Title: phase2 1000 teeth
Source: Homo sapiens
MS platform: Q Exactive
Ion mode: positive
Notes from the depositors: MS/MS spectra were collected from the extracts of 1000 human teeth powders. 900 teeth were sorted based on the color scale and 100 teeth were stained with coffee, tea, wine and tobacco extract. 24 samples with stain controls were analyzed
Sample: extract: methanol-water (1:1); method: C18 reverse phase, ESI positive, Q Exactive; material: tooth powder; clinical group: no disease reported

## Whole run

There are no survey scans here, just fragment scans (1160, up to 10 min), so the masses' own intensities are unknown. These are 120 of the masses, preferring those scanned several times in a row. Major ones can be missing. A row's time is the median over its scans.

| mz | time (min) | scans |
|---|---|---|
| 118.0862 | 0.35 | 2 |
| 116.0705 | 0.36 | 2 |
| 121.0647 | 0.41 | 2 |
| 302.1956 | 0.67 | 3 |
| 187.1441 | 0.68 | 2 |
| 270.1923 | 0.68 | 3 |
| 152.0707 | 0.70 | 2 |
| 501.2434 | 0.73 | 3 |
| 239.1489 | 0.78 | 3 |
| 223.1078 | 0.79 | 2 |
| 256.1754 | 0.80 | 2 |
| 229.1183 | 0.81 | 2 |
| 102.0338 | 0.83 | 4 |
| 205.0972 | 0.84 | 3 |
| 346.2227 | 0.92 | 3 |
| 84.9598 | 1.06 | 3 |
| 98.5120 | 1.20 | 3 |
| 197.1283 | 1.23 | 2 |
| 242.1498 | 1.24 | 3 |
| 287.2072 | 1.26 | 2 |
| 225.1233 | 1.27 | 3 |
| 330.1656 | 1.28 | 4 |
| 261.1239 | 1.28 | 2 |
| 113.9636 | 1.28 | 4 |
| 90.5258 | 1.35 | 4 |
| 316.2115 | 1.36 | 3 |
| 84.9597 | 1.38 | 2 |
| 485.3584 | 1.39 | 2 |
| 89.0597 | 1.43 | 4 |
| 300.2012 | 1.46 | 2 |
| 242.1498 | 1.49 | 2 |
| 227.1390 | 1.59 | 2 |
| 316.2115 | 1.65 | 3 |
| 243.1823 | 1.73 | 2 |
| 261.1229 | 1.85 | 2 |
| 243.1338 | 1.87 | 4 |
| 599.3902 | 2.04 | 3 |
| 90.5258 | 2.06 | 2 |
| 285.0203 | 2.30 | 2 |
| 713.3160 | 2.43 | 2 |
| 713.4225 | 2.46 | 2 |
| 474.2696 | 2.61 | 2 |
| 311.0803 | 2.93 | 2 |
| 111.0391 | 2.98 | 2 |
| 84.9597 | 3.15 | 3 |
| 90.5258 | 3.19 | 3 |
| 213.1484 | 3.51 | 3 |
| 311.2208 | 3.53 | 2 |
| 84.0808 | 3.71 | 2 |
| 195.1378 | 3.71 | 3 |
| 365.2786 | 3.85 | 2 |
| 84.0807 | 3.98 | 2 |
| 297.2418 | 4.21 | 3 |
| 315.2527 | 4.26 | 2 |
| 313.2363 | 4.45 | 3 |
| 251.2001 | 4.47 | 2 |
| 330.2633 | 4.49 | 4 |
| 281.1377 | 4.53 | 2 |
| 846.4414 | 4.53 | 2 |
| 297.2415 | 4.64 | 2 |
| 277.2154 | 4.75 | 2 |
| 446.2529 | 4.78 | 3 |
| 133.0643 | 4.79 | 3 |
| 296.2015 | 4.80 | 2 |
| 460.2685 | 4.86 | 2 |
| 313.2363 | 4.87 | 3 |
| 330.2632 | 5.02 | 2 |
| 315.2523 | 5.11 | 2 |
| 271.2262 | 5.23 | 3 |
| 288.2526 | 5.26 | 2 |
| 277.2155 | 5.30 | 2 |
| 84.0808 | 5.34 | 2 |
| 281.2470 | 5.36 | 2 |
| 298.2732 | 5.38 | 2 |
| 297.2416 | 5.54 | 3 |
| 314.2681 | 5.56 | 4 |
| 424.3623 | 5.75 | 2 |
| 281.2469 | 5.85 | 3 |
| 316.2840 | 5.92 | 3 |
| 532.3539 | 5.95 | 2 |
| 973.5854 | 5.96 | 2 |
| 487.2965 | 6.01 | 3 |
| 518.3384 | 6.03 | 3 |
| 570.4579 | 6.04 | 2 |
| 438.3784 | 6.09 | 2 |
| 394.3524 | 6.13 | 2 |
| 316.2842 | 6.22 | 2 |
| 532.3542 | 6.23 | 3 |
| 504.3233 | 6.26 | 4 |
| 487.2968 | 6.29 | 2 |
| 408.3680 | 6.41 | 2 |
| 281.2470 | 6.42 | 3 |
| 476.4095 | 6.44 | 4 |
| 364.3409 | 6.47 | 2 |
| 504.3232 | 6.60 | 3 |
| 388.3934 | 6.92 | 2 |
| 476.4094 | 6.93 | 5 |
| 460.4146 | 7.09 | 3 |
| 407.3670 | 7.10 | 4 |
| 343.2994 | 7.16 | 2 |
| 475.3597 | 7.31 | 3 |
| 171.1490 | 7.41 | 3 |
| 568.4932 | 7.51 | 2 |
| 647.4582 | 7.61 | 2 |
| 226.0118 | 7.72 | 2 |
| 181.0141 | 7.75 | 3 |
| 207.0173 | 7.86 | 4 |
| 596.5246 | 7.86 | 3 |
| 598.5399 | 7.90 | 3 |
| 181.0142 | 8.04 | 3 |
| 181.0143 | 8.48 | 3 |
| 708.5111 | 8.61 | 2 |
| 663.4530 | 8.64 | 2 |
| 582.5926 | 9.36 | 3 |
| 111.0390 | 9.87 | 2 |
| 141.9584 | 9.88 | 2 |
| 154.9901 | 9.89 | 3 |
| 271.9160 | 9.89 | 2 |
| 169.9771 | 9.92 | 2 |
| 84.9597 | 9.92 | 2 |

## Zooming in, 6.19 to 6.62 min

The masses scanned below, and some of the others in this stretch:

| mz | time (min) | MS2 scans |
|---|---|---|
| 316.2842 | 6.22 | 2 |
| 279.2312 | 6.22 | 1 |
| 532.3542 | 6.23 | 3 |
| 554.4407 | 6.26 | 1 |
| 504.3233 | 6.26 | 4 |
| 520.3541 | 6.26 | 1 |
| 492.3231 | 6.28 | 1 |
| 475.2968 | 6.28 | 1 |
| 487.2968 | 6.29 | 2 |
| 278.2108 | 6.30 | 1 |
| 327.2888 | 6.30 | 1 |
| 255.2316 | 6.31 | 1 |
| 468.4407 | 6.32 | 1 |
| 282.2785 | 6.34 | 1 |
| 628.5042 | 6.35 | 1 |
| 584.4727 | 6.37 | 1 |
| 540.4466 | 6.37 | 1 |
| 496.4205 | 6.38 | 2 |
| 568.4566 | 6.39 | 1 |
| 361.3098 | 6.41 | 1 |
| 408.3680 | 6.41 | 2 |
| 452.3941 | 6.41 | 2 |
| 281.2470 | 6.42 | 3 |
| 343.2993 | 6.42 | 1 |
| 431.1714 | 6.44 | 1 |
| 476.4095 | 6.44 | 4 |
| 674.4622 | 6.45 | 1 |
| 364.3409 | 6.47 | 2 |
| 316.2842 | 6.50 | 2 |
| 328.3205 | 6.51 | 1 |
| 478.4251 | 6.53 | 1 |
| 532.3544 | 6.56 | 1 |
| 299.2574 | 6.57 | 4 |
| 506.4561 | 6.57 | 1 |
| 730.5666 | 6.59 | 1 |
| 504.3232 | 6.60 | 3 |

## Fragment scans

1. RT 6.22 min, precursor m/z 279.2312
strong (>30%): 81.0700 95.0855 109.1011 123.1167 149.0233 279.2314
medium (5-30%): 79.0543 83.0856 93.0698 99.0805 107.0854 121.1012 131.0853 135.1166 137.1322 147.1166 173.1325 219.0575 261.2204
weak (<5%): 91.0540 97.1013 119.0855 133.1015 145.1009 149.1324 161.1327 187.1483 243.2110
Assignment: C18H30O2, seen as [M+H]+: FA 18:3. Belongs to fatty acid.
Fragment ions: 79.0543 = C6H7+; 81.0700 = C6H9+; 83.0856 = C6H11+; 93.0698 = C7H9+; 95.0855 = C7H11+; 97.1013 = C7H13+; 107.0854 = C8H11+; 109.1011 = C8H13+; 119.0855 = C9H11+; 121.1012 = C9H13+; 123.1167 = C9H15+; 131.0853 = C10H11+; 133.1015 = C10H13+; 135.1166 = C10H15+; 137.1322 = C10H17+; 145.1009 = C11H13+; 147.1166 = C11H15+; 149.1324 = C11H17+; 161.1327 = C12H17+; 261.2204 = C18H29O+ (loss of H2O); 279.2314 = C18H31O2+ precursor

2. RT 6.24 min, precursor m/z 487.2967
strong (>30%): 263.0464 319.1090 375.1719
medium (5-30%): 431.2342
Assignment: Tentatively CC(C)(C)c1cc2c(c(C(C)(C)C)c1)OP(=O)(O)Oc1c(cc(C(C)(C)C)cc1C(C)(C)C)C2 (C29H43O4P, [M+H]+). Class: Organic phosphoric acids and derivatives.
Possible structures for C29H43O4P [M+H]+ (probability): CC(C)(C)c1cc2c(c(C(C)(C)C)c1)OP(=O)(O)Oc1c(cc(C(C)(C)C)cc1C(C)(C)C)C2 0.54; CC(C)(C)c1ccc2c(C(C)(C)C)c1Cc1c(C(C)(C)C)ccc(c1C(C)(C)C)OP(=O)(O)O2 0.04; COP1(=O)Oc2c(cc(C(C)(C)C)cc2C(C)(C)C)-c2cc(C(C)(C)C)cc(C(C)(C)C)c2O1 0.04; CC(C)(C)c1cc2c(c(C(C)(C)C)c1)Cc1c(cc(C(C)(C)C)cc1C(C)(C)C)OP(=O)(O)O2 0.04; not listed 0.34
Fragment ions: 263.0464 = C13H12O4P+; 319.1090 = C17H20O4P+; 375.1719 = C21H28O4P+; 431.2342 = C25H36O4P+ (loss of C4H8)

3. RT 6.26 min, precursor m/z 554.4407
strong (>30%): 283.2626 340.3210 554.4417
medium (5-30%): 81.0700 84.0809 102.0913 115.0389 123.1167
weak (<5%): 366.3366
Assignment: The ion is C32H60NO6+. Class: Fatty Acyls.
Fragment ions: 81.0700 = C6H9+; 84.0809 = C5H10N+; 102.0913 = C5H12NO+; 115.0389 = C5H7O3+; 123.1167 = C9H15+; 283.2626 = C18H35O2+; 340.3210 = C21H42NO2+; 554.4417 = C32H60NO6+ precursor

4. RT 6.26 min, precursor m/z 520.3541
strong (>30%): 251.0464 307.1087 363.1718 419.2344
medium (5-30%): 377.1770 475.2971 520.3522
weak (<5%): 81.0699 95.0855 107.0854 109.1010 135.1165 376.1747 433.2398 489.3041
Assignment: Likely bis(2,4-ditert-butylphenyl) ethyl phosphate, CCOP(=O)(Oc1ccc(C(C)(C)C)cc1C(C)(C)C)Oc1ccc(C(C)(C)C)cc1C(C)(C)C (C30H47O4P, [M+NH4]+).
Possible structures for C30H47O4P [M+NH4]+ (probability): bis(2,4-ditert-butylphenyl) ethyl phosphate, CCOP(=O)(Oc1ccc(C(C)(C)C)cc1C(C)(C)C)Oc1ccc(C(C)(C)C)cc1C(C)(C)C 0.74; not listed 0.26
Fragment ions: 81.0699 = C6H9+; 109.1010 = C8H13+; 135.1165 = C10H15+; 251.0464 = C12H12O4P+; 307.1087 = C16H20O4P+; 363.1718 = C20H28O4P+; 419.2344 = C24H36O4P+; 475.2971 = C28H44O4P+ (loss of C2H7N); 520.3522 = C30H51NO4P+ precursor

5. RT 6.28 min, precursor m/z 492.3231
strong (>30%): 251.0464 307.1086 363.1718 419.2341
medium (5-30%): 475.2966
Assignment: Tentatively bis(2,4-ditert-butylphenyl) hydrogen phosphate, CC(C)(C)c1ccc(OP(=O)(O)Oc2ccc(C(C)(C)C)cc2C(C)(C)C)c(C(C)(C)C)c1 (C28H43O4P, [M+NH4]+). Class: Organic phosphoric acids and derivatives.
Possible structures for C28H43O4P [M+NH4]+ (probability): bis(2,4-ditert-butylphenyl) hydrogen phosphate, CC(C)(C)c1ccc(OP(=O)(O)Oc2ccc(C(C)(C)C)cc2C(C)(C)C)c(C(C)(C)C)c1 0.63; bis(2,6-ditert-butylphenyl) hydrogen phosphate, CC(C)(C)c1cccc(C(C)(C)C)c1OP(=O)(O)Oc1c(C(C)(C)C)cccc1C(C)(C)C 0.04; bis(3,5-ditert-butylphenyl) hydrogen phosphate, CC(C)(C)c1cc(OP(=O)(O)Oc2cc(C(C)(C)C)cc(C(C)(C)C)c2)cc(C(C)(C)C)c1 0.03; not listed 0.30
Fragment ions: 251.0464 = C12H12O4P+; 307.1086 = C16H20O4P+; 363.1718 = C20H28O4P+; 419.2341 = C24H36O4P+ (loss of C4H11N); 475.2966 = C28H44O4P+ (loss of NH3)

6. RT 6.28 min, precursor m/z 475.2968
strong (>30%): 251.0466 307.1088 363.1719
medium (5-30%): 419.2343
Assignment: Comes out with scan 5, and together they fit one molecule, C28H43O4P, as [M+NH4]+ there and [M+H]+ here. Tentatively bis(2,4-ditert-butylphenyl) hydrogen phosphate, CC(C)(C)c1ccc(OP(=O)(O)Oc2ccc(C(C)(C)C)cc2C(C)(C)C)c(C(C)(C)C)c1 (C28H43O4P, [M+H]+). Class: Organic phosphoric acids and derivatives.
Possible structures for C28H43O4P [M+H]+ (probability): bis(2,4-ditert-butylphenyl) hydrogen phosphate, CC(C)(C)c1ccc(OP(=O)(O)Oc2ccc(C(C)(C)C)cc2C(C)(C)C)c(C(C)(C)C)c1 0.51; not listed 0.49
Fragment ions: 251.0466 = C12H12O4P+; 307.1088 = C16H20O4P+; 363.1719 = C20H28O4P+; 419.2343 = C24H36O4P+ (loss of C4H8)

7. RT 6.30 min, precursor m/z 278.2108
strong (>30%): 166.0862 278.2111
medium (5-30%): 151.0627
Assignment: Best structure, with high confidence: 2-Ethylhexyl 4-(dimethylamino)benzoate, CCCCC(CC)COC(=O)c1ccc(N(C)C)cc1 (C17H27NO2, [M+H]+). Class: Benzene and substituted derivatives.
Possible structures for C17H27NO2 [M+H]+ (probability): 2-Ethylhexyl 4-(dimethylamino)benzoate, CCCCC(CC)COC(=O)c1ccc(N(C)C)cc1 0.93; not listed 0.07
Fragment ions: 151.0627 = C8H9NO2+•; 166.0862 = C9H12NO2+ (piece *OC(=O)c1ccc(N(C)C)cc1); 278.2111 = C17H28NO2+ precursor

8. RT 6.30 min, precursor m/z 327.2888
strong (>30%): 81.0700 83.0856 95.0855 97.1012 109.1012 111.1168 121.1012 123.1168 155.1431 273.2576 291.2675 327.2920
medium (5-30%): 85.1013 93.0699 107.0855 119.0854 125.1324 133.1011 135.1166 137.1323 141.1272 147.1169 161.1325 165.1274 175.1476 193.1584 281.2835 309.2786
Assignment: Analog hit: FA 20:2 | [M+H]+ | delta +18.0106 | +H2O. Ion formula C20H39O3+. Likely change: water added: a hydrated form, or a less dehydrated ion of the same compound. The formula is firmer than the structure.
Fragment ions: 81.0700 = C6H9+; 83.0856 = C6H11+; 85.1013 = C6H13+; 93.0699 = C7H9+; 95.0855 = C7H11+; 97.1012 = C7H13+; 107.0855 = C8H11+; 109.1012 = C8H13+; 111.1168 = C8H15+; 119.0854 = C9H11+; 121.1012 = C9H13+; 123.1168 = C9H15+; 133.1011 = C10H13+; 135.1166 = C10H15+; 137.1323 = C10H17+; 141.1272 = C9H17O+; 147.1169 = C11H15+; 155.1431 = C10H19O+; 161.1325 = C12H17+; 165.1274 = C11H17O+; 175.1476 = C13H19+; 273.2576 = C20H33+ (loss of 3 H2O); 291.2675 = C20H35O+ (loss of 2 H2O); 309.2786 = C20H37O2+ (loss of H2O); 327.2920 = C20H39O3+ precursor

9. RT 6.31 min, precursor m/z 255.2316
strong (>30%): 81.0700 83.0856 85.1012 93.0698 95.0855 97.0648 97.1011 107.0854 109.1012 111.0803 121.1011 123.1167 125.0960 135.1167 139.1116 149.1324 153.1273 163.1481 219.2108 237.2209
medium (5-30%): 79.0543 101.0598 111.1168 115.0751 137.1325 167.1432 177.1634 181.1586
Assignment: The ion is C16H31O2+. Class: Fatty Acyls.
Fragment ions: 79.0543 = C6H7+; 81.0700 = C6H9+; 83.0856 = C6H11+; 85.1012 = C6H13+; 93.0698 = C7H9+; 95.0855 = C7H11+; 97.0648 = C6H9O+; 97.1011 = C7H13+; 101.0598 = C5H9O2+; 107.0854 = C8H11+; 109.1012 = C8H13+; 111.0803 = C7H11O+; 111.1168 = C8H15+; 115.0751 = C6H11O2+; 121.1011 = C9H13+; 123.1167 = C9H15+; 125.0960 = C8H13O+; 135.1167 = C10H15+; 137.1325 = C10H17+; 139.1116 = C9H15O+; 153.1273 = C10H17O+; 167.1432 = C11H19O+ (loss of C5H12O); 177.1634 = C13H21+; 181.1586 = C12H21O+ (loss of C4H10O); 219.2108 = C16H27+ (loss of 2 H2O); 237.2209 = C16H29O+ (loss of H2O)

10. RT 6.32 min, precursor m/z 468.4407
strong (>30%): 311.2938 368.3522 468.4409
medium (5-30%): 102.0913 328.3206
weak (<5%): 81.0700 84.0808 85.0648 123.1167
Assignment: [M+H]+ of C29H57NO3; probably CCCCCCCCCCCCCCCCCC(=O)OCCN1C(C)(C)CC(O)CC1(C)C or a near isomer. Class: Fatty Acyls.
Fragment ions: 84.0808 = C5H10N+; 85.0648 = C5H9O+; 102.0913 = C5H12NO+; 123.1167 = C9H15+; 311.2938 = C20H39O2+; 328.3206 = C20H42NO2+; 368.3522 = C23H46NO2+; 468.4409 = C29H58NO3+ precursor

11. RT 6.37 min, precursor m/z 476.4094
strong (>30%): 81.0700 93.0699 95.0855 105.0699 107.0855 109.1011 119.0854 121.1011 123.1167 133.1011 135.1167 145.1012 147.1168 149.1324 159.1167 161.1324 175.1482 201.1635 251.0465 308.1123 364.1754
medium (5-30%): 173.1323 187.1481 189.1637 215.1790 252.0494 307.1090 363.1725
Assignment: Ion C30H54NO3+, likely [M+NH4]+ of C30H50O3; structure open.
Fragment ions: 81.0700 = C6H9+; 93.0699 = C7H9+; 95.0855 = C7H11+; 105.0699 = C8H9+; 107.0855 = C8H11+; 109.1011 = C8H13+; 119.0854 = C9H11+; 121.1011 = C9H13+; 123.1167 = C9H15+; 133.1011 = C10H13+; 135.1167 = C10H15+; 145.1012 = C11H13+; 147.1168 = C11H15+; 149.1324 = C11H17+; 159.1167 = C12H15+; 161.1324 = C12H17+; 173.1323 = C13H17+; 175.1482 = C13H19+; 187.1481 = C14H19+; 189.1637 = C14H21+; 201.1635 = C15H21+; 215.1790 = C16H23+

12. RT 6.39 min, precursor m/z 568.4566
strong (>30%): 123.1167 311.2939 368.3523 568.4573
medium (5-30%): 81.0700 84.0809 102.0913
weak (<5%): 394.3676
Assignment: The ion is C33H62NO6+. Class: Fatty Acyls.
Fragment ions: 81.0700 = C6H9+; 84.0809 = C5H10N+; 102.0913 = C5H12NO+; 123.1167 = C9H15+; 311.2939 = C20H39O2+; 368.3523 = C23H46NO2+; 568.4573 = C33H62NO6+ precursor

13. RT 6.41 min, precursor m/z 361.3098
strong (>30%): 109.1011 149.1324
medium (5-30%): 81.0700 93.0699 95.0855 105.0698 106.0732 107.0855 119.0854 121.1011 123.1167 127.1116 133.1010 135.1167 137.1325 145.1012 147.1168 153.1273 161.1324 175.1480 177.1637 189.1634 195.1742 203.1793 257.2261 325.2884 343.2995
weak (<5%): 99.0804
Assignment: The ion is C24H41O2+.
Fragment ions: 81.0700 = C6H9+; 93.0699 = C7H9+; 95.0855 = C7H11+; 99.0804 = C6H11O+; 105.0698 = C8H9+; 107.0855 = C8H11+; 109.1011 = C8H13+; 119.0854 = C9H11+; 121.1011 = C9H13+; 123.1167 = C9H15+; 127.1116 = C8H15O+; 133.1010 = C10H13+; 135.1167 = C10H15+; 137.1325 = C10H17+; 145.1012 = C11H13+; 147.1168 = C11H15+; 149.1324 = C11H17+; 153.1273 = C10H17O+; 161.1324 = C12H17+; 175.1480 = C13H19+; 177.1637 = C13H21+; 189.1634 = C14H21+; 195.1742 = C13H23O+; 203.1793 = C15H23+; 257.2261 = C19H29+; 325.2884 = C24H37+ (loss of 2 H2O); 343.2995 = C24H39O+ (loss of H2O)

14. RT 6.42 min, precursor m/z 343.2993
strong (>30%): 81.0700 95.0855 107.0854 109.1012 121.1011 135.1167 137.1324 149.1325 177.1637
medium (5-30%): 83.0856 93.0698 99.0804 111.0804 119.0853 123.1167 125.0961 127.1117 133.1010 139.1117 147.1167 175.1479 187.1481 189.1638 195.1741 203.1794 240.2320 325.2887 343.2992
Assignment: The ion is C24H39O+. Class: Steroids and steroid derivatives.
Fragment ions: 81.0700 = C6H9+; 83.0856 = C6H11+; 93.0698 = C7H9+; 95.0855 = C7H11+; 99.0804 = C6H11O+; 107.0854 = C8H11+; 109.1012 = C8H13+; 111.0804 = C7H11O+; 119.0853 = C9H11+; 121.1011 = C9H13+; 123.1167 = C9H15+; 125.0961 = C8H13O+; 127.1117 = C8H15O+; 133.1010 = C10H13+; 135.1167 = C10H15+; 137.1324 = C10H17+; 139.1117 = C9H15O+; 147.1167 = C11H15+; 149.1325 = C11H17+; 175.1479 = C13H19+; 177.1637 = C13H21+; 187.1481 = C14H19+; 189.1638 = C14H21+; 195.1741 = C13H23O+; 203.1794 = C15H23+; 325.2887 = C24H37+ (loss of H2O); 343.2992 = C24H39O+ precursor

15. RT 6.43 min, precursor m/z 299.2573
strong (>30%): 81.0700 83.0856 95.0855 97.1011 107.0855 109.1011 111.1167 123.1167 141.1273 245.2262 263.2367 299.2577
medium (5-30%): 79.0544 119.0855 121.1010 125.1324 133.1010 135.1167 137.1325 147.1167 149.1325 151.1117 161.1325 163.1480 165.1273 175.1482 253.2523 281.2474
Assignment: The ion is C18H35O3+.
Fragment ions: 79.0544 = C6H7+; 81.0700 = C6H9+; 83.0856 = C6H11+; 95.0855 = C7H11+; 97.1011 = C7H13+; 107.0855 = C8H11+; 109.1011 = C8H13+; 111.1167 = C8H15+; 119.0855 = C9H11+; 121.1010 = C9H13+; 123.1167 = C9H15+; 125.1324 = C9H17+; 133.1010 = C10H13+; 135.1167 = C10H15+; 137.1325 = C10H17+; 141.1273 = C9H17O+; 147.1167 = C11H15+; 149.1325 = C11H17+; 151.1117 = C10H15O+; 161.1325 = C12H17+; 163.1480 = C12H19+; 245.2262 = C18H29+ (loss of 3 H2O); 253.2523 = C17H33O+ (loss of CH2O2); 263.2367 = C18H31O+ (loss of 2 H2O); 281.2474 = C18H33O2+ (loss of H2O); 299.2577 = C18H35O3+ precursor

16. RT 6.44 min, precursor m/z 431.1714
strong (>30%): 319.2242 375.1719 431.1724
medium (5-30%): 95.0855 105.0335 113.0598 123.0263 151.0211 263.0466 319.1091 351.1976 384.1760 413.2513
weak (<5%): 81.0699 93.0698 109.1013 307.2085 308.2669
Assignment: Small ions: 113.0598 C6H9O2+, 95.0855 C7H11+. No formula scored well. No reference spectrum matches.

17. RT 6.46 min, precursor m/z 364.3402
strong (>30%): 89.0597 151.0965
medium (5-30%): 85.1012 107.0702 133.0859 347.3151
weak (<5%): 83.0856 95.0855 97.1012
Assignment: [M+NH4]+ of C20H42O4; a weak lead is 2-[2-(2-tetradecoxyethoxy)ethoxy]ethanol, CCCCCCCCCCCCCCOCCOCCOCCO or something close to it. Class: Organooxygen compounds.
Fragment ions: 85.1012 = C6H13+; 97.1012 = C7H13+; 107.0702 = C4H11O3+; 151.0965 = C6H15O4+; 347.3151 = C20H43O4+ (loss of NH3)

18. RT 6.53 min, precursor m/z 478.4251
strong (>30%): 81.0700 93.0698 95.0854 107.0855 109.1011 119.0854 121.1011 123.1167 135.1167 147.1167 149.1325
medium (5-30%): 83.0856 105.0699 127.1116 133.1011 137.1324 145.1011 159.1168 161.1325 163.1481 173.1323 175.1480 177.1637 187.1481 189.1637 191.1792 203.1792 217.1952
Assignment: Ion C30H56NO3+, likely [M+NH4]+ of C30H52O3; structure open. Class: Prenol lipids.
Possible structures for C30H52O3 [M+NH4]+ (probability): Protopanaxadiol, CC(C)=CCCC(C)(O)C1CCC2(C)C1C(O)CC1C3(C)CCC(O)C(C)(C)C3CCC12C 0.11; Cycloartane-3,24,25-triol, CC(CCC(O)C(C)(C)O)C1CCC2(C)C3CCC4C(C)(C)C(O)CCC45CC35CCC12C 0.06; CC(=CCCC=C(C)CCC1C2(C)CCC(O2)C1(C)C)CCC=C(C)CCC(O)C(C)(C)O 0.04; Panaxadiol, CC1(C)CCCC(C)(C2CCC3(C)C2C(O)CC2C4(C)CCC(O)C(C)(C)C4CCC23C)O1 0.04; not listed 0.75
Fragment ions: 81.0700 = C6H9+; 83.0856 = C6H11+; 93.0698 = C7H9+; 95.0854 = C7H11+; 105.0699 = C8H9+; 107.0855 = C8H11+; 109.1011 = C8H13+; 119.0854 = C9H11+; 121.1011 = C9H13+; 123.1167 = C9H15+; 127.1116 = C8H15O+; 133.1011 = C10H13+; 135.1167 = C10H15+; 137.1324 = C10H17+; 145.1011 = C11H13+; 147.1167 = C11H15+; 149.1325 = C11H17+; 159.1168 = C12H15+; 161.1325 = C12H17+; 163.1481 = C12H19+; 173.1323 = C13H17+; 175.1480 = C13H19+; 177.1637 = C13H21+; 187.1481 = C14H19+; 189.1637 = C14H21+; 191.1792 = C14H23+; 203.1792 = C15H23+; 217.1952 = C16H25+

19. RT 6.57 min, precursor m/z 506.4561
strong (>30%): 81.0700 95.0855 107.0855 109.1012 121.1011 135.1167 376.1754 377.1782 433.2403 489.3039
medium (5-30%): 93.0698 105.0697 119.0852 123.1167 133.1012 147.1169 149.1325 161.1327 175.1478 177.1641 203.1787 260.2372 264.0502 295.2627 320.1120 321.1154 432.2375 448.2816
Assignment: Ion C32H60NO3+, likely [M+NH4]+ of C32H56O3; structure open.
Fragment ions: 81.0700 = C6H9+; 93.0698 = C7H9+; 95.0855 = C7H11+; 105.0697 = C8H9+; 107.0855 = C8H11+; 109.1012 = C8H13+; 119.0852 = C9H11+; 121.1011 = C9H13+; 123.1167 = C9H15+; 133.1012 = C10H13+; 135.1167 = C10H15+; 147.1169 = C11H15+; 149.1325 = C11H17+; 161.1327 = C12H17+; 175.1478 = C13H19+; 177.1641 = C13H21+; 203.1787 = C15H23+; 260.2372 = C18H30N+; 295.2627 = C19H35O2+

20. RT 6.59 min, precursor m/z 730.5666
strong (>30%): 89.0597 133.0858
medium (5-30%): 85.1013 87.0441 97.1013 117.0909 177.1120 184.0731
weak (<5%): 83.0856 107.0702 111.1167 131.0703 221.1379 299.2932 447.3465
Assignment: [M+NH4]+ of C37H76O12; a weak lead is CCCCCCCCCCCCCCCOCCOCCOCCOCCOCCOCCOCCOCCOCCOCCOCCO or something close to it. Class: Organooxygen compounds.
Possible structures for C37H76O12 [M+NH4]+ (probability): CCCCCCCCCCCCCCCOCCOCCOCCOCCOCCOCCOCCOCCOCCOCCOCCO 0.41; not listed 0.59
Fragment ions: 83.0856 = C6H11+; 85.1013 = C6H13+; 87.0441 = C4H7O2+; 89.0597 = C4H9O2+; 97.1013 = C7H13+; 117.0909 = C6H13O2+; 133.0858 = C6H13O3+; 177.1120 = C8H17O4+

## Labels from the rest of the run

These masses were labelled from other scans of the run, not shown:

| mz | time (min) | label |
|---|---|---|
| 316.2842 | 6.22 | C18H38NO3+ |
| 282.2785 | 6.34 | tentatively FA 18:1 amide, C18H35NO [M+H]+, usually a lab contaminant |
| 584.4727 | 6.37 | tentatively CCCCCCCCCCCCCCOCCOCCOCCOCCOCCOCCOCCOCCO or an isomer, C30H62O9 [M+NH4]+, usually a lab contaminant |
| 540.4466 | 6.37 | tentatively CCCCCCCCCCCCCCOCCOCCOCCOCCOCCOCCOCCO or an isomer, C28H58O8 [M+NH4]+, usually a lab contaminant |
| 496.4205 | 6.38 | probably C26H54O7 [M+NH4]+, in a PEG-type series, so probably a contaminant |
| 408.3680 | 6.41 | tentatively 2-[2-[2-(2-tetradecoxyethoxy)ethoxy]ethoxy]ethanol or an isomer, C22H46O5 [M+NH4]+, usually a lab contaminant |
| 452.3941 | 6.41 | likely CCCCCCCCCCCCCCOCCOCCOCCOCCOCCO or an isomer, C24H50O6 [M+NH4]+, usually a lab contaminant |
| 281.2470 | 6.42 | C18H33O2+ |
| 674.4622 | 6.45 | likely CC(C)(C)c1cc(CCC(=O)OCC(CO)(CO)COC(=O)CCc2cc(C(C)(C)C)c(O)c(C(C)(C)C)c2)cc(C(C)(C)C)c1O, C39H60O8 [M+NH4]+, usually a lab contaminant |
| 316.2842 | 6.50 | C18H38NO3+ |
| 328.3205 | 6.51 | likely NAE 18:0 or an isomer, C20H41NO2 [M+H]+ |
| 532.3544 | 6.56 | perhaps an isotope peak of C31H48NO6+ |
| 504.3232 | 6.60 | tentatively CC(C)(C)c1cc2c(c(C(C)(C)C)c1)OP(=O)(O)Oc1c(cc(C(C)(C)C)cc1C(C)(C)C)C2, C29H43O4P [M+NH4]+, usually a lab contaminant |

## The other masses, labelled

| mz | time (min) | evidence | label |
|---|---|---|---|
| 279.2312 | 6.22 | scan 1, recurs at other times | putatively FA 18:3, C18H30O2 [M+H]+ (perhaps background, or a peak's tail) |
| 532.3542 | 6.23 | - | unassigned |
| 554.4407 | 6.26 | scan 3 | C32H60NO6+ |
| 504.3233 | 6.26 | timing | probably [M+NH4]+ of the molecule that gives 487.2968 (C29H43O4P), usually a lab contaminant |
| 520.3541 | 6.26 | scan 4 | likely bis(2,4-ditert-butylphenyl) ethyl phosphate, C30H47O4P [M+NH4]+, usually a lab contaminant |
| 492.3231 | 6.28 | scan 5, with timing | probably [M+NH4]+ of the molecule that gives 475.2968 (C28H43O4P), usually a lab contaminant |
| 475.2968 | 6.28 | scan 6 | tentatively bis(2,4-ditert-butylphenyl) hydrogen phosphate, C28H43O4P [M+H]+, usually a lab contaminant |
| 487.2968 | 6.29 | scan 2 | tentatively CC(C)(C)c1cc2c(c(C(C)(C)C)c1)OP(=O)(O)Oc1c(cc(C(C)(C)C)cc1C(C)(C)C)C2, C29H43O4P [M+H]+, usually a lab contaminant |
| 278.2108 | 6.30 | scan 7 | 2-Ethylhexyl 4-(dimethylamino)benzoate, C17H27NO2 [M+H]+ |
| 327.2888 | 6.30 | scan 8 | C20H39O3+ |
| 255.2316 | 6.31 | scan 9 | C16H31O2+ |
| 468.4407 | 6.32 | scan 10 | likely CCCCCCCCCCCCCCCCCC(=O)OCCN1C(C)(C)CC(O)CC1(C)C or an isomer, C29H57NO3 [M+H]+, usually a lab contaminant |
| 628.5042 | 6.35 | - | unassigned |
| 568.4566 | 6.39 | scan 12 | C33H62NO6+ |
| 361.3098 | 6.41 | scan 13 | C24H41O2+ |
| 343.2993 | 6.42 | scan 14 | C24H39O+ |
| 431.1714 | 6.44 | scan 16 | unassigned |
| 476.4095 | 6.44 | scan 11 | probably C30H50O3 [M+NH4]+ |
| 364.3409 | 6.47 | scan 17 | tentatively 2-[2-(2-tetradecoxyethoxy)ethoxy]ethanol or an isomer, C20H42O4 [M+NH4]+, usually a lab contaminant |
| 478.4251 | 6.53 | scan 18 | probably C30H52O3 [M+NH4]+ |
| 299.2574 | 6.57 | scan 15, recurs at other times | C18H35O3+ (perhaps background, or a peak's tail) |
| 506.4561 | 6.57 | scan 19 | probably C32H56O3 [M+NH4]+ |
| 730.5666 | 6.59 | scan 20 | tentatively CCCCCCCCCCCCCCCOCCOCCOCCOCCOCCOCCOCCOCCOCCOCCOCCO or an isomer, C37H76O12 [M+NH4]+, usually a lab contaminant |

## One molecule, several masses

- At 6.28 min, 2 masses probably come from one molecule, tentatively bis(2,4-ditert-butylphenyl) hydrogen phosphate (C28H43O4P), usually a lab contaminant: 475.2968 [M+H]+ and 492.3231 [M+NH4]+.
- At 6.29 min, 2 masses probably come from one molecule, tentatively CC(C)(C)c1cc2c(c(C(C)(C)C)c1)OP(=O)(O)Oc1c(cc(C(C)(C)C)cc1C(C)(C)C)C2 (C29H43O4P), usually a lab contaminant: 487.2968 [M+H]+ and 504.3233 [M+NH4]+.